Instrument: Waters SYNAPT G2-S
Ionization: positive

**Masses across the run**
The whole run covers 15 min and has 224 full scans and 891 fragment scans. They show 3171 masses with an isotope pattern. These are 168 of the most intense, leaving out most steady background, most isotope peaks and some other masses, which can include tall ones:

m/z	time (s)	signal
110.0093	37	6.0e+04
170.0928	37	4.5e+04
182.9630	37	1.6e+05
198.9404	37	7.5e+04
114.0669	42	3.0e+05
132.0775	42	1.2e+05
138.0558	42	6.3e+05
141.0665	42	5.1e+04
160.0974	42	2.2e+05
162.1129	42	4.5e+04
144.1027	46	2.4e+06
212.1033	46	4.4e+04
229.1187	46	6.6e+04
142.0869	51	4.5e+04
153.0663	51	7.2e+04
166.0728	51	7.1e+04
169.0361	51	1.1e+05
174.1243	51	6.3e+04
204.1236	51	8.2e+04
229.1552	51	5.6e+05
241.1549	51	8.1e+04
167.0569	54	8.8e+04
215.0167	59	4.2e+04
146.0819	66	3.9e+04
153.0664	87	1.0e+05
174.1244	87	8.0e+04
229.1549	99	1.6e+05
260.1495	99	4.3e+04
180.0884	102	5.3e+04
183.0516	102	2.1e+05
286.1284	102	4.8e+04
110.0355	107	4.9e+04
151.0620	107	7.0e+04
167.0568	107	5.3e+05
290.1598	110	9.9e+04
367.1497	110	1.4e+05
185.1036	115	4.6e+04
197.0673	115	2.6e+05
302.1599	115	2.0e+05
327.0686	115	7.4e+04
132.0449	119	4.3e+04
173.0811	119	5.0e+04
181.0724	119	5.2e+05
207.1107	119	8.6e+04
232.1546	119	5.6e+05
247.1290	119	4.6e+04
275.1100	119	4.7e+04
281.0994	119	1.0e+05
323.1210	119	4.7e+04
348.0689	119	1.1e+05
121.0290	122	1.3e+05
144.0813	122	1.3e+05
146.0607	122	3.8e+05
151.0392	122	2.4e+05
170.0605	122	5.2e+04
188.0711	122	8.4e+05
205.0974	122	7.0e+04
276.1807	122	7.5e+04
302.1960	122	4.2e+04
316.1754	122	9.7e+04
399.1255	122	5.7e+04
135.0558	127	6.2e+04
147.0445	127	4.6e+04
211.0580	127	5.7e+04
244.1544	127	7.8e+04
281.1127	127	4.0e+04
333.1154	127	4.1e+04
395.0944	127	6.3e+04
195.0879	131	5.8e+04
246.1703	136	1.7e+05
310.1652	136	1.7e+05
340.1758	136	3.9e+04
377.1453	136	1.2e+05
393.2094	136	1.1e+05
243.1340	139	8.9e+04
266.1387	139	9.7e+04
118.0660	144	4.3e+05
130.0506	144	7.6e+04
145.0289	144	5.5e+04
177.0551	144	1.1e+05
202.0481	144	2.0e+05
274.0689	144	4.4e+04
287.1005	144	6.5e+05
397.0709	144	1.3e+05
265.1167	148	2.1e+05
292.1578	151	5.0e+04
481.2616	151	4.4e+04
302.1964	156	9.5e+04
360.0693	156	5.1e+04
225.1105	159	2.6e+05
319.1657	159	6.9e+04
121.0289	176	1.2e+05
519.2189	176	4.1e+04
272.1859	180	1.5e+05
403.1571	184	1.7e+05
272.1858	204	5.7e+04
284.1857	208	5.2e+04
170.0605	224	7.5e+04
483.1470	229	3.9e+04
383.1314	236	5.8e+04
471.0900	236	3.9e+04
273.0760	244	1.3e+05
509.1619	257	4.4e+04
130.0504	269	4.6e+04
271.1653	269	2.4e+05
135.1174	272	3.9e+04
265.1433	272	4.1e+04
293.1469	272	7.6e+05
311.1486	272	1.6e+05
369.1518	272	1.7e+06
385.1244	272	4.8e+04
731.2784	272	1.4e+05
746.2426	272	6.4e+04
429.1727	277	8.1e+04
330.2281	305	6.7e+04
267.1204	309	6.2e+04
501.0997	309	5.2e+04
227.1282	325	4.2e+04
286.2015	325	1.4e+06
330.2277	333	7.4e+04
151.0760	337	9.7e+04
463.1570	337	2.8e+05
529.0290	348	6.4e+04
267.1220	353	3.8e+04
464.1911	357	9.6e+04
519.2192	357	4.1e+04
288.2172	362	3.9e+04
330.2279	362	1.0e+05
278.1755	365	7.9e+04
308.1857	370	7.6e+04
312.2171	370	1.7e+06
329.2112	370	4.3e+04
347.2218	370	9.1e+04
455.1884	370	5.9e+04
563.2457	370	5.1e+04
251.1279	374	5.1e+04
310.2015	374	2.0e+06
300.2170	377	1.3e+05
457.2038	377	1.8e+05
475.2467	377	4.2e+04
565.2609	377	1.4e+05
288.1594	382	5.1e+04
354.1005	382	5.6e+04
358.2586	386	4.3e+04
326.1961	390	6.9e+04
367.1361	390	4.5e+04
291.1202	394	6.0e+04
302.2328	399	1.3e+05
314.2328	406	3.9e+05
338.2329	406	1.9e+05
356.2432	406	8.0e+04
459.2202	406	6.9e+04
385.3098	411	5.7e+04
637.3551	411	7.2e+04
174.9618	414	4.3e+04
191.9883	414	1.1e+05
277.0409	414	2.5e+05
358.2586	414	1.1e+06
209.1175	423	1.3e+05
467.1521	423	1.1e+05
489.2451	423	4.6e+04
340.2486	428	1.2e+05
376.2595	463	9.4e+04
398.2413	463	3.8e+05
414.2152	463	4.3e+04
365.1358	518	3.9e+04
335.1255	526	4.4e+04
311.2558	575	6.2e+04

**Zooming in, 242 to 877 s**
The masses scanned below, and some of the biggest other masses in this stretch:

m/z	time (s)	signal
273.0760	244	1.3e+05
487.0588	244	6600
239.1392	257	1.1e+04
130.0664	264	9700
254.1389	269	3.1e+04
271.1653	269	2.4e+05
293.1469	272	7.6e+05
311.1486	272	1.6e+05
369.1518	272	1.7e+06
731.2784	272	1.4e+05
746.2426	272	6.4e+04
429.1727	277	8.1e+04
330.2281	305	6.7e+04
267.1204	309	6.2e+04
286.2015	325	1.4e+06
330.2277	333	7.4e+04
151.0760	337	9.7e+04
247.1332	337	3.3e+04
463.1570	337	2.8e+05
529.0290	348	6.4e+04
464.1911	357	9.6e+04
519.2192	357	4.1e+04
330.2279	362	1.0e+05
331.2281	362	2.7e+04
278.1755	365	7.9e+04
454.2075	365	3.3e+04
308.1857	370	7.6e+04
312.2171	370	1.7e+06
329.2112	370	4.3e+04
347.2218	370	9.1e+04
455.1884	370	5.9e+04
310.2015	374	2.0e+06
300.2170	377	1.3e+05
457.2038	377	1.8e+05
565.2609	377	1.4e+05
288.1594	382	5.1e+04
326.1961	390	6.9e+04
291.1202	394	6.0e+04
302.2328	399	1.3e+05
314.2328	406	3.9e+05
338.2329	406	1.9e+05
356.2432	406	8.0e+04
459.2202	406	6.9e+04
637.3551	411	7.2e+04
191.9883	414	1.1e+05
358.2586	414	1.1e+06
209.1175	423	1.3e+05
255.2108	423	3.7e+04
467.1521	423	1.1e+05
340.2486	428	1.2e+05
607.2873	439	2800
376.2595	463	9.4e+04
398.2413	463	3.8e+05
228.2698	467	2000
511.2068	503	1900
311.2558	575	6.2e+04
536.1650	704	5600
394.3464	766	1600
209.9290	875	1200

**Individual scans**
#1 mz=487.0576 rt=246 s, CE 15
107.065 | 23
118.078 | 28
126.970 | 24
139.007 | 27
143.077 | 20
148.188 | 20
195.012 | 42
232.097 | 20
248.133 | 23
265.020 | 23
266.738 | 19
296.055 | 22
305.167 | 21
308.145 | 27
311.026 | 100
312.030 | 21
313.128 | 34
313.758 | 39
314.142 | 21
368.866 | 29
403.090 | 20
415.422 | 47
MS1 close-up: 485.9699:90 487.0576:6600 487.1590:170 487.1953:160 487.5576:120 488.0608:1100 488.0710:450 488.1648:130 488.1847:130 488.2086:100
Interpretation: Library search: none. No formula scored well. Precursor loses C6H8O6 to 311.026.

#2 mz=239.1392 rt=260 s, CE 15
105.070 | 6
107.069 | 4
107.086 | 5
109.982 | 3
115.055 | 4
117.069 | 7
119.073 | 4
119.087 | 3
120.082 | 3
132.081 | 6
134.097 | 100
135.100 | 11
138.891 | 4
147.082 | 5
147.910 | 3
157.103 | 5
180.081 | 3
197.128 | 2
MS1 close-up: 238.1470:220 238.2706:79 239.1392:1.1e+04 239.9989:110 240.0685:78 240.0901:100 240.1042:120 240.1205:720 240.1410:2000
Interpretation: Likely formula C12H18N2O3 ([M+H]+, ion C12H19N2O3+). Confidence 0.92. Likely class: Carboxylic acids and derivatives.
Annotated peaks: 147.082 = C10H11O+; 134.097 = C9H12N+; 132.081 = C9H10N+; 117.069 = C9H9+; 115.055 = C9H7+; 107.086 = C8H11+; 105.070 = C8H9+
Chance of each structure for C12H18N2O3 [M+H]+: CC(=O)NC(CCCCn1cccc1)C(=O)O (in silico) 0.21; other 0.79

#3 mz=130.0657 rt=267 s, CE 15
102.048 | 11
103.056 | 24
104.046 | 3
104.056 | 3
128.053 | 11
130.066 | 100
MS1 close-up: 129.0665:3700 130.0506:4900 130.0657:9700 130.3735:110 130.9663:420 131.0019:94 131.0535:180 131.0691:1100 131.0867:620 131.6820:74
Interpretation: The ion is C9H8N+. Confidence 1.00.
Annotated peaks: 130.066 = C9H8N+ precursor; 103.056 = C8H7+

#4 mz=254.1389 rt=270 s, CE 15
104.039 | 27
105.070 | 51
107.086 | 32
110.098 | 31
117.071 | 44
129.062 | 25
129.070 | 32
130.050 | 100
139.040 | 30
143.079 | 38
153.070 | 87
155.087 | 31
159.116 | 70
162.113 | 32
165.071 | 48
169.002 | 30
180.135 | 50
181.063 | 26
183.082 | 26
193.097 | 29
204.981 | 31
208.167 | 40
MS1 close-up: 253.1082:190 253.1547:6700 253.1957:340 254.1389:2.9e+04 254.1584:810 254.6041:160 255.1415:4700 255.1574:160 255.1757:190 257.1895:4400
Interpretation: The ion is C13H20NO4+. Another ion of the same compound would help confirm this. Confidence 0.95.
Annotated peaks: 183.082 = C13H11O+; 165.071 = C13H9+; 162.113 = C7H16NO3+; 159.116 = C12H15+; 153.070 = C12H9+; 139.040 = C7H7O3+; 130.050 = C5H8NO3+; 129.070 = C10H9+; 117.071 = C9H9+; 110.098 = C7H12N+; 107.086 = C8H11+; 105.070 = C8H9+

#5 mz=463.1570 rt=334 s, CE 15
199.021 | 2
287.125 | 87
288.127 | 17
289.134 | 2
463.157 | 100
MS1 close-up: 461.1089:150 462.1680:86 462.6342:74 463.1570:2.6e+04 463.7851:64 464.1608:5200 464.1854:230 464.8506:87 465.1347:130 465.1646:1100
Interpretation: Likely formula C21H28O10 ([M+Na]+, ion C21H28NaO10+). Confidence 0.97.
Annotated peaks: 463.157 = C21H28NaO10+ precursor; 287.125 = C15H20NaO4+
Chance of each structure for C21H28O10 [M+Na]+: gamma-CEHC glucuronide, Cc1c(OC2OC(C(=O)O)C(O)C(O)C2O)cc2c(c1C)OC(C)(CCC(=O)O)CC2 0.44; other 0.56

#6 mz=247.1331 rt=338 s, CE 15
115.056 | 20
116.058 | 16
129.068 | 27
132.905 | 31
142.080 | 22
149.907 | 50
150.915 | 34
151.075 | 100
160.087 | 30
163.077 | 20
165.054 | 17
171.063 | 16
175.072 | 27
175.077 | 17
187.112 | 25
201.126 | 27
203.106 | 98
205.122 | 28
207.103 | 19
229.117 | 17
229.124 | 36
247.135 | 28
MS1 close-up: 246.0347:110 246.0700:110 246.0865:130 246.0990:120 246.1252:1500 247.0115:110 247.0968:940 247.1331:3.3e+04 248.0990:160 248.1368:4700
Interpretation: The ion is C15H19O3+. Confidence 0.98.
Annotated peaks: 247.135 = C15H19O3+ precursor; 229.124 = C15H17O2+; 207.103 = C12H15O3+; 205.122 = C13H17O2+; 203.106 = C13H15O2+; 201.126 = C14H17O+; 187.112 = C13H15O+; 165.054 = C9H9O3+; 151.075 = C9H11O2+; 115.056 = C9H7+

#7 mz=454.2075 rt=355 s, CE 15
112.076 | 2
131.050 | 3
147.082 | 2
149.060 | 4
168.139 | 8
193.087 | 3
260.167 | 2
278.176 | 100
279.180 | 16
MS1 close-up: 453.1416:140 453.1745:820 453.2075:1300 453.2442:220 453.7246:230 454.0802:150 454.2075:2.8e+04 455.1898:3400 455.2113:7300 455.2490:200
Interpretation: Likely formula C22H31NO9 ([M+H]+, ion C22H32NO9+). Confidence 0.96. Likely class: Organooxygen compounds.
Annotated peaks: 278.176 = C16H24NO3+; 168.139 = C10H18NO+
Chance of each structure for C22H31NO9 [M+H]+: O=C(O)C1OC(Oc2cc(CCCCC(=O)N3CCCCC3)ccc2O)C(O)C(O)C1O (in silico) 0.08; O=C(O)C1OC(Oc2ccc(CCCCC(=O)N3CCCCC3)cc2O)C(O)C(O)C1O (in silico) 0.08; other 0.84

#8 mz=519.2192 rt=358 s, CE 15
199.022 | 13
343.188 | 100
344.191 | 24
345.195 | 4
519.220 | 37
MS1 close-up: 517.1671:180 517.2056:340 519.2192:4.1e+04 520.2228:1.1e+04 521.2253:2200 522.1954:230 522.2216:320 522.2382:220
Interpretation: Likely formula C25H36O10 ([M+Na]+, ion C25H36NaO10+). Confidence 0.93.
Annotated peaks: 519.220 = C25H36NaO10+ precursor; 343.188 = C19H28NaO4+; 199.022 = C6H8NaO6+

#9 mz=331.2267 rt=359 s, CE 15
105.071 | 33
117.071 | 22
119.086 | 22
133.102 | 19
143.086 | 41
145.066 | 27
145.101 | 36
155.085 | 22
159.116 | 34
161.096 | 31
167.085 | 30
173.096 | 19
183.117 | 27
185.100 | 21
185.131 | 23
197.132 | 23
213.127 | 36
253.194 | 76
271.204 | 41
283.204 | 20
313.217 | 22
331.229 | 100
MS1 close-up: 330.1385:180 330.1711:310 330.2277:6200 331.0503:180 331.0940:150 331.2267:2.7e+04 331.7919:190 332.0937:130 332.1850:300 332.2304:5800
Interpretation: The ion is C21H31O3+. Confidence 1.00.
Annotated peaks: 331.229 = C21H31O3+ precursor; 313.217 = C21H29O2+; 283.204 = C20H27O+; 271.204 = C19H27O+; 253.194 = C19H25+; 213.127 = C15H17O+; 197.132 = C15H17+; 185.131 = C14H17+; 183.117 = C14H15+; 173.096 = C12H13O+; 167.085 = C13H11+; 161.096 = C11H13O+; 159.116 = C12H15+; 155.085 = C12H11+; 145.101 = C11H13+; 143.086 = C11H11+; 133.102 = C10H13+; 119.086 = C9H11+; 117.071 = C9H9+; 105.071 = C8H9+

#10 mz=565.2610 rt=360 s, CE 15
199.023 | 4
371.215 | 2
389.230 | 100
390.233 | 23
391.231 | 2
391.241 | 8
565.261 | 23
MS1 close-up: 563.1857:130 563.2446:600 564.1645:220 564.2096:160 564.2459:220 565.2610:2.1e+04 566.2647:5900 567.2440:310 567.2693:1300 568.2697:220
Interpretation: Likely formula C27H42O11 ([M+Na]+, ion C27H42NaO11+). Confidence 0.99. Likely class: Steroids and steroid derivatives.
Annotated peaks: 565.261 = C27H42NaO11+ precursor; 389.230 = C21H34NaO5+
Chance of each structure for C27H42O11 [M+Na]+: Cortolone-3-glucuronide, CC12CC(OC3OC(C(=O)O)C(O)C(O)C3O)CCC1CCC1C2C(=O)CC2(C)C1CCC2(O)C(O)CO 0.21; CC12CCC(O)CC1CCC1C2C(O)CC2(C)C1CCC2(O)C(=O)COC1OC(C(=O)O)C(O)C(O)C1O 0.11; CC12CCC(OC3OC(C(=O)O)C(O)C(O)C3O)CC1CCC1C2C(O)CC2(C)C1CCC2(O)C(=O)CO 0.08; CC12CC(=O)C(OC3OC(C(=O)O)C(O)C(O)C3O)CC1CCC1C2C(O)CC2(C)C1CCC2(O)CCO 0.05; other 0.55

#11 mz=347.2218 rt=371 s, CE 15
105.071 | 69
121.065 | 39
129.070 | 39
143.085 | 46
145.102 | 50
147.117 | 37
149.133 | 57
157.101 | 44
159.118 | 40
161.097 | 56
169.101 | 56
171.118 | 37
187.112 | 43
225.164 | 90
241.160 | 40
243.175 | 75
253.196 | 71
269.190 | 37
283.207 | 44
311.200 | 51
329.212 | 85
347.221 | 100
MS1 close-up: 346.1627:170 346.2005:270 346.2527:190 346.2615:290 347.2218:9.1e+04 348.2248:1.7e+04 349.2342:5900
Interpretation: The ion is C21H31O4+. Confidence 1.00.
Annotated peaks: 347.221 = C21H31O4+ precursor; 329.212 = C21H29O3+; 311.200 = C21H27O2+; 283.207 = C20H27O+; 269.190 = C19H25O+; 253.196 = C19H25+; 243.175 = C17H23O+; 241.160 = C17H21O+; 225.164 = C17H21+; 187.112 = C13H15O+; 171.118 = C13H15+; 169.101 = C13H13+; 161.097 = C11H13O+; 159.118 = C12H15+; 157.101 = C12H13+; 149.133 = C11H17+; 147.117 = C11H15+; 145.102 = C11H13+; 143.085 = C11H11+; 129.070 = C10H9+; 121.065 = C8H9O+; 105.071 = C8H9+

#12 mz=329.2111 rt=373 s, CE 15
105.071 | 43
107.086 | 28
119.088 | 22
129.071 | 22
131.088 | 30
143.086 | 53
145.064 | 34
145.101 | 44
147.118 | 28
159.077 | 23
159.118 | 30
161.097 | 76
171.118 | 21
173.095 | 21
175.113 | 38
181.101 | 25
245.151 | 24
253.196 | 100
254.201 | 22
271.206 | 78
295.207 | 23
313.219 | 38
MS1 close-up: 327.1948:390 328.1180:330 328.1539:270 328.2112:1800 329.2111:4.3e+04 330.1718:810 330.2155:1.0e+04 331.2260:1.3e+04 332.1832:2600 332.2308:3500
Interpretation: Comes out with scan 11, whose fragments include this mass, so it may be a piece formed before the scan. From this scan alone: The ion is C21H29O3+. Confidence 0.99.
Annotated peaks: 271.206 = C19H27O+; 253.196 = C19H25+; 181.101 = C14H13+; 175.113 = C12H15O+; 173.095 = C12H13O+; 171.118 = C13H15+; 161.097 = C11H13O+; 147.118 = C11H15+; 145.101 = C11H13+; 145.064 = C10H9O+; 143.086 = C11H11+; 129.071 = C10H9+; 107.086 = C8H11+; 105.071 = C8H9+

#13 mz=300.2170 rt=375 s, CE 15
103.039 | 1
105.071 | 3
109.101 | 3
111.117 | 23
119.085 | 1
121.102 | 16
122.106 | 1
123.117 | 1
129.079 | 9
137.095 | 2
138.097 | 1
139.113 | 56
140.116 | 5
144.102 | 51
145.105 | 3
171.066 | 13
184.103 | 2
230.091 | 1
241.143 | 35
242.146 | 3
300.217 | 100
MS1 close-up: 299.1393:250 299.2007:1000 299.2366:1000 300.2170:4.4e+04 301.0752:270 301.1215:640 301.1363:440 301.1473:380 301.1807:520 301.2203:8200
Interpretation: The ion is C16H30NO4+. Confidence 1.00. Likely class: Fatty Acyls.
Annotated peaks: 300.217 = C16H30NO4+ precursor; 241.143 = C13H21O4+; 171.066 = C8H11O4+; 144.102 = C7H14NO2+; 139.113 = C9H15O+; 121.102 = C9H13+; 111.117 = C8H15+; 109.101 = C8H13+; 105.071 = C8H9+

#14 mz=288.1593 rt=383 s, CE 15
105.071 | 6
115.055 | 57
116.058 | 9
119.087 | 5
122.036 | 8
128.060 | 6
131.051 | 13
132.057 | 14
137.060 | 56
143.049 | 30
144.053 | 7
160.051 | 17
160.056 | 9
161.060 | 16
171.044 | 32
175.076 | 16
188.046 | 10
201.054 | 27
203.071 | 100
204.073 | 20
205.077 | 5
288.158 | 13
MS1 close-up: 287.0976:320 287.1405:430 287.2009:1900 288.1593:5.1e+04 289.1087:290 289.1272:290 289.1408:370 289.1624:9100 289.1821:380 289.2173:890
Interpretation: The ion is C17H22NO3+. Confidence 1.00. Likely class: Phenols.
Annotated peaks: 288.158 = C17H22NO3+ precursor; 203.071 = C12H11O3+; 201.054 = C12H9O3+; 175.076 = C11H11O2+; 171.044 = C11H7O2+; 161.060 = C10H9O2+; 143.049 = C10H7O+; 137.060 = C8H9O2+; 131.051 = C9H7O+; 119.087 = C9H11+; 115.055 = C9H7+; 105.071 = C8H9+

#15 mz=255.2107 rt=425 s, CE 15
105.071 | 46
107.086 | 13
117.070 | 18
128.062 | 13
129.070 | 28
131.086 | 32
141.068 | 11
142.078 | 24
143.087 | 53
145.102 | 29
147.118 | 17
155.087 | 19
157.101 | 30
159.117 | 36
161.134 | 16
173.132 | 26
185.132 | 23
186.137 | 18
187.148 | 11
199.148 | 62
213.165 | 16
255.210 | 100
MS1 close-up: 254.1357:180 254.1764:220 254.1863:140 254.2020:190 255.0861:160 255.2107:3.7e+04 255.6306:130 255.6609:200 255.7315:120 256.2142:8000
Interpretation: The ion is C19H27+. Confidence 0.97.
Annotated peaks: 255.210 = C19H27+ precursor; 213.165 = C16H21+; 199.148 = C15H19+; 187.148 = C14H19+; 185.132 = C14H17+; 173.132 = C13H17+; 159.117 = C12H15+; 157.101 = C12H13+; 155.087 = C12H11+; 147.118 = C11H15+; 145.102 = C11H13+; 143.087 = C11H11+; 131.086 = C10H11+; 129.070 = C10H9+; 117.070 = C9H9+; 107.086 = C8H11+; 105.071 = C8H9+

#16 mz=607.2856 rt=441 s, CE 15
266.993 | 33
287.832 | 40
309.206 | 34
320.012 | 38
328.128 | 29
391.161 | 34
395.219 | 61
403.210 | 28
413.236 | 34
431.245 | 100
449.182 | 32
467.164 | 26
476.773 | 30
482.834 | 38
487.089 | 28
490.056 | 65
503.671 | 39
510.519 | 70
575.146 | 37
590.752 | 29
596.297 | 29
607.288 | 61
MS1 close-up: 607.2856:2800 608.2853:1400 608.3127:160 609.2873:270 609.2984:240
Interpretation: Tentative composition C30H48KO10+. Another ion of the same compound would help confirm this.

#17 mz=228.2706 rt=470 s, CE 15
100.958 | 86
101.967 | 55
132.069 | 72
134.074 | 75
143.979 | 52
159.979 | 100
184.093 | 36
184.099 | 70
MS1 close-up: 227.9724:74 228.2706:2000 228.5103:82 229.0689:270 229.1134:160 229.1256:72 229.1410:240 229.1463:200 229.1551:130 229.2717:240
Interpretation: Tentative composition C15H34N+. A better scan would help confirm this. Some main peaks are unassigned, so the spectrum may be mixed.

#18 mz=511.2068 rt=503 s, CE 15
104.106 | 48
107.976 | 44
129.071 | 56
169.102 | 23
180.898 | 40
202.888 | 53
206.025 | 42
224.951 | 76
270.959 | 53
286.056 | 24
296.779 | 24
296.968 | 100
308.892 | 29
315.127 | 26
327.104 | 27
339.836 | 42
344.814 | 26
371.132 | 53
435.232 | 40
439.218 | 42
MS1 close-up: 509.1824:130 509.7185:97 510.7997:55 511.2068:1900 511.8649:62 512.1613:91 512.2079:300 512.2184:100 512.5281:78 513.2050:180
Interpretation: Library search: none. No formula scored well. Fragments with one fitting formula: 169.102 C13H13+, 129.071 C10H9+.

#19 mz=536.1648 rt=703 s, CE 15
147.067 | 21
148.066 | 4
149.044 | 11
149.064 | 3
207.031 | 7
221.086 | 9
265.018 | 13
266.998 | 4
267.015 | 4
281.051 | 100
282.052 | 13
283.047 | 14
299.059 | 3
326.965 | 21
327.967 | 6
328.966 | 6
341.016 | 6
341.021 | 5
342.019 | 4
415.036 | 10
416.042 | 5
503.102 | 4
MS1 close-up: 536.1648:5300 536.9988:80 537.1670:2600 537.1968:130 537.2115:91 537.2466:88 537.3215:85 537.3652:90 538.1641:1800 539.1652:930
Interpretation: Reads as siloxane background ion. Confidence 0.95.

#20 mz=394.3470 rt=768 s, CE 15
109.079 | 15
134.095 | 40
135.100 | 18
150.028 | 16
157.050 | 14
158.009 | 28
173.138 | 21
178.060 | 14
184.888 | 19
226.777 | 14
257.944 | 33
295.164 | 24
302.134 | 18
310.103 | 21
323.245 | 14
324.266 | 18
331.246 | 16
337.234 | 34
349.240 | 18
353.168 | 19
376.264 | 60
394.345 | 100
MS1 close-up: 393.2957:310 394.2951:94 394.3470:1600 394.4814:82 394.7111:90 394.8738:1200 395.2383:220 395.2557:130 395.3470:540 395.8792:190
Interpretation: Tentative composition C28H44N+. This spectrum alone may not be enough to confirm it. Some main peaks are unassigned, so the spectrum may be mixed. The spectrum may be mixed.

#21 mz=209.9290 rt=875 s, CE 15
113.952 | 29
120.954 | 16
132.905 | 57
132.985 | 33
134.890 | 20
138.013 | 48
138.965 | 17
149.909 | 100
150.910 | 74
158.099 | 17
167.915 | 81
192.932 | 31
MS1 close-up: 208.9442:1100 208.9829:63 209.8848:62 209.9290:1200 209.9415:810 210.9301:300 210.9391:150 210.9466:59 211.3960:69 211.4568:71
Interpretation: Reads as inorganic or metal-containing ion. A better scan would help confirm this. Confidence 0.78. The spectrum may be mixed.

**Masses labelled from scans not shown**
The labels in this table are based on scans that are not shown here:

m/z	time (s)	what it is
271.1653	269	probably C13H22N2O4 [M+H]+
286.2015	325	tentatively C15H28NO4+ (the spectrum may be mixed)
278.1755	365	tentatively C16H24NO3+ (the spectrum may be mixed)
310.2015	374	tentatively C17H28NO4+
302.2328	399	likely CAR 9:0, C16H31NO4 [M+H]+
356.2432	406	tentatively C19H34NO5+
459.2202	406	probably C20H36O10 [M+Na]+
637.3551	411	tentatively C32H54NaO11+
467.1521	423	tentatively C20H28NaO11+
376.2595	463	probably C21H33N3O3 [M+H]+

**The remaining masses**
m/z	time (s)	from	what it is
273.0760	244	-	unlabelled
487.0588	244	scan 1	unlabelled
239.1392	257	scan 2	probably C12H18N2O3 [M+H]+
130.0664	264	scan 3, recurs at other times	C9H8N+ (perhaps background, or a peak's tail)
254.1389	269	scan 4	probably C13H20NO4+
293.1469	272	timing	probably [M+Na]+ of the molecule that gives 271.1653 (C13H22N2O4)
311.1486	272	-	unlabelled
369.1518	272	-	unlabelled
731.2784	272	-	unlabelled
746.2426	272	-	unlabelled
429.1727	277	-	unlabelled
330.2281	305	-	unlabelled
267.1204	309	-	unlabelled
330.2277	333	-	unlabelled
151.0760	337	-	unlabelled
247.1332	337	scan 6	C15H19O3+
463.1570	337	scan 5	probably C21H28O10 [M+Na]+
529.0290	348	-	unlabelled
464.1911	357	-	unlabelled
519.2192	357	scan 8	probably C25H36O10 [M+Na]+
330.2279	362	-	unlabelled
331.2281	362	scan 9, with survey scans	probably an isotope peak of 330.2279, and not the ion that its scan alone suggests
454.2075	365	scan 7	probably C22H31NO9 [M+H]+
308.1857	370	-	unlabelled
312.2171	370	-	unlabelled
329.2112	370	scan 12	C21H29O3+
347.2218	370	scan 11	C21H31O4+
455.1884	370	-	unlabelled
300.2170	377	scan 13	C16H30NO4+
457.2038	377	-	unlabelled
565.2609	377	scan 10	probably C27H42O11 [M+Na]+
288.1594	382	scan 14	C17H22NO3+
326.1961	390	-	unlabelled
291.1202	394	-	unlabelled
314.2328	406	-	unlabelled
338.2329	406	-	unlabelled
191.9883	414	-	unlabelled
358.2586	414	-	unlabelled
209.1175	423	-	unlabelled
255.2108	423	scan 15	C19H27+
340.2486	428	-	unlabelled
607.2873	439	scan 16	tentatively C30H48KO10+
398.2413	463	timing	probably [M+Na]+ of the molecule that gives 376.2595 (C21H33N3O3)
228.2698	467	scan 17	tentatively C15H34N+ (the spectrum may be mixed)
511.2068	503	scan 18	unlabelled
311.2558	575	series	likely an ethoxylated polymer, one of a series with steps of C2H4O
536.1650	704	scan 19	probably a siloxane background ion
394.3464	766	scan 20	tentatively C28H44N+ (the spectrum may be mixed)
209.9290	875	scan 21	probably an inorganic or metal-containing ion

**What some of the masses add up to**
- At 269 s, 2 masses probably come from one molecule, C13H22N2O4: 271.1653 [M+H]+ and 293.1469 [M+Na]+.
- At 463 s, 2 masses probably come from one molecule, C21H33N3O3: 376.2595 [M+H]+ and 398.2413 [M+Na]+.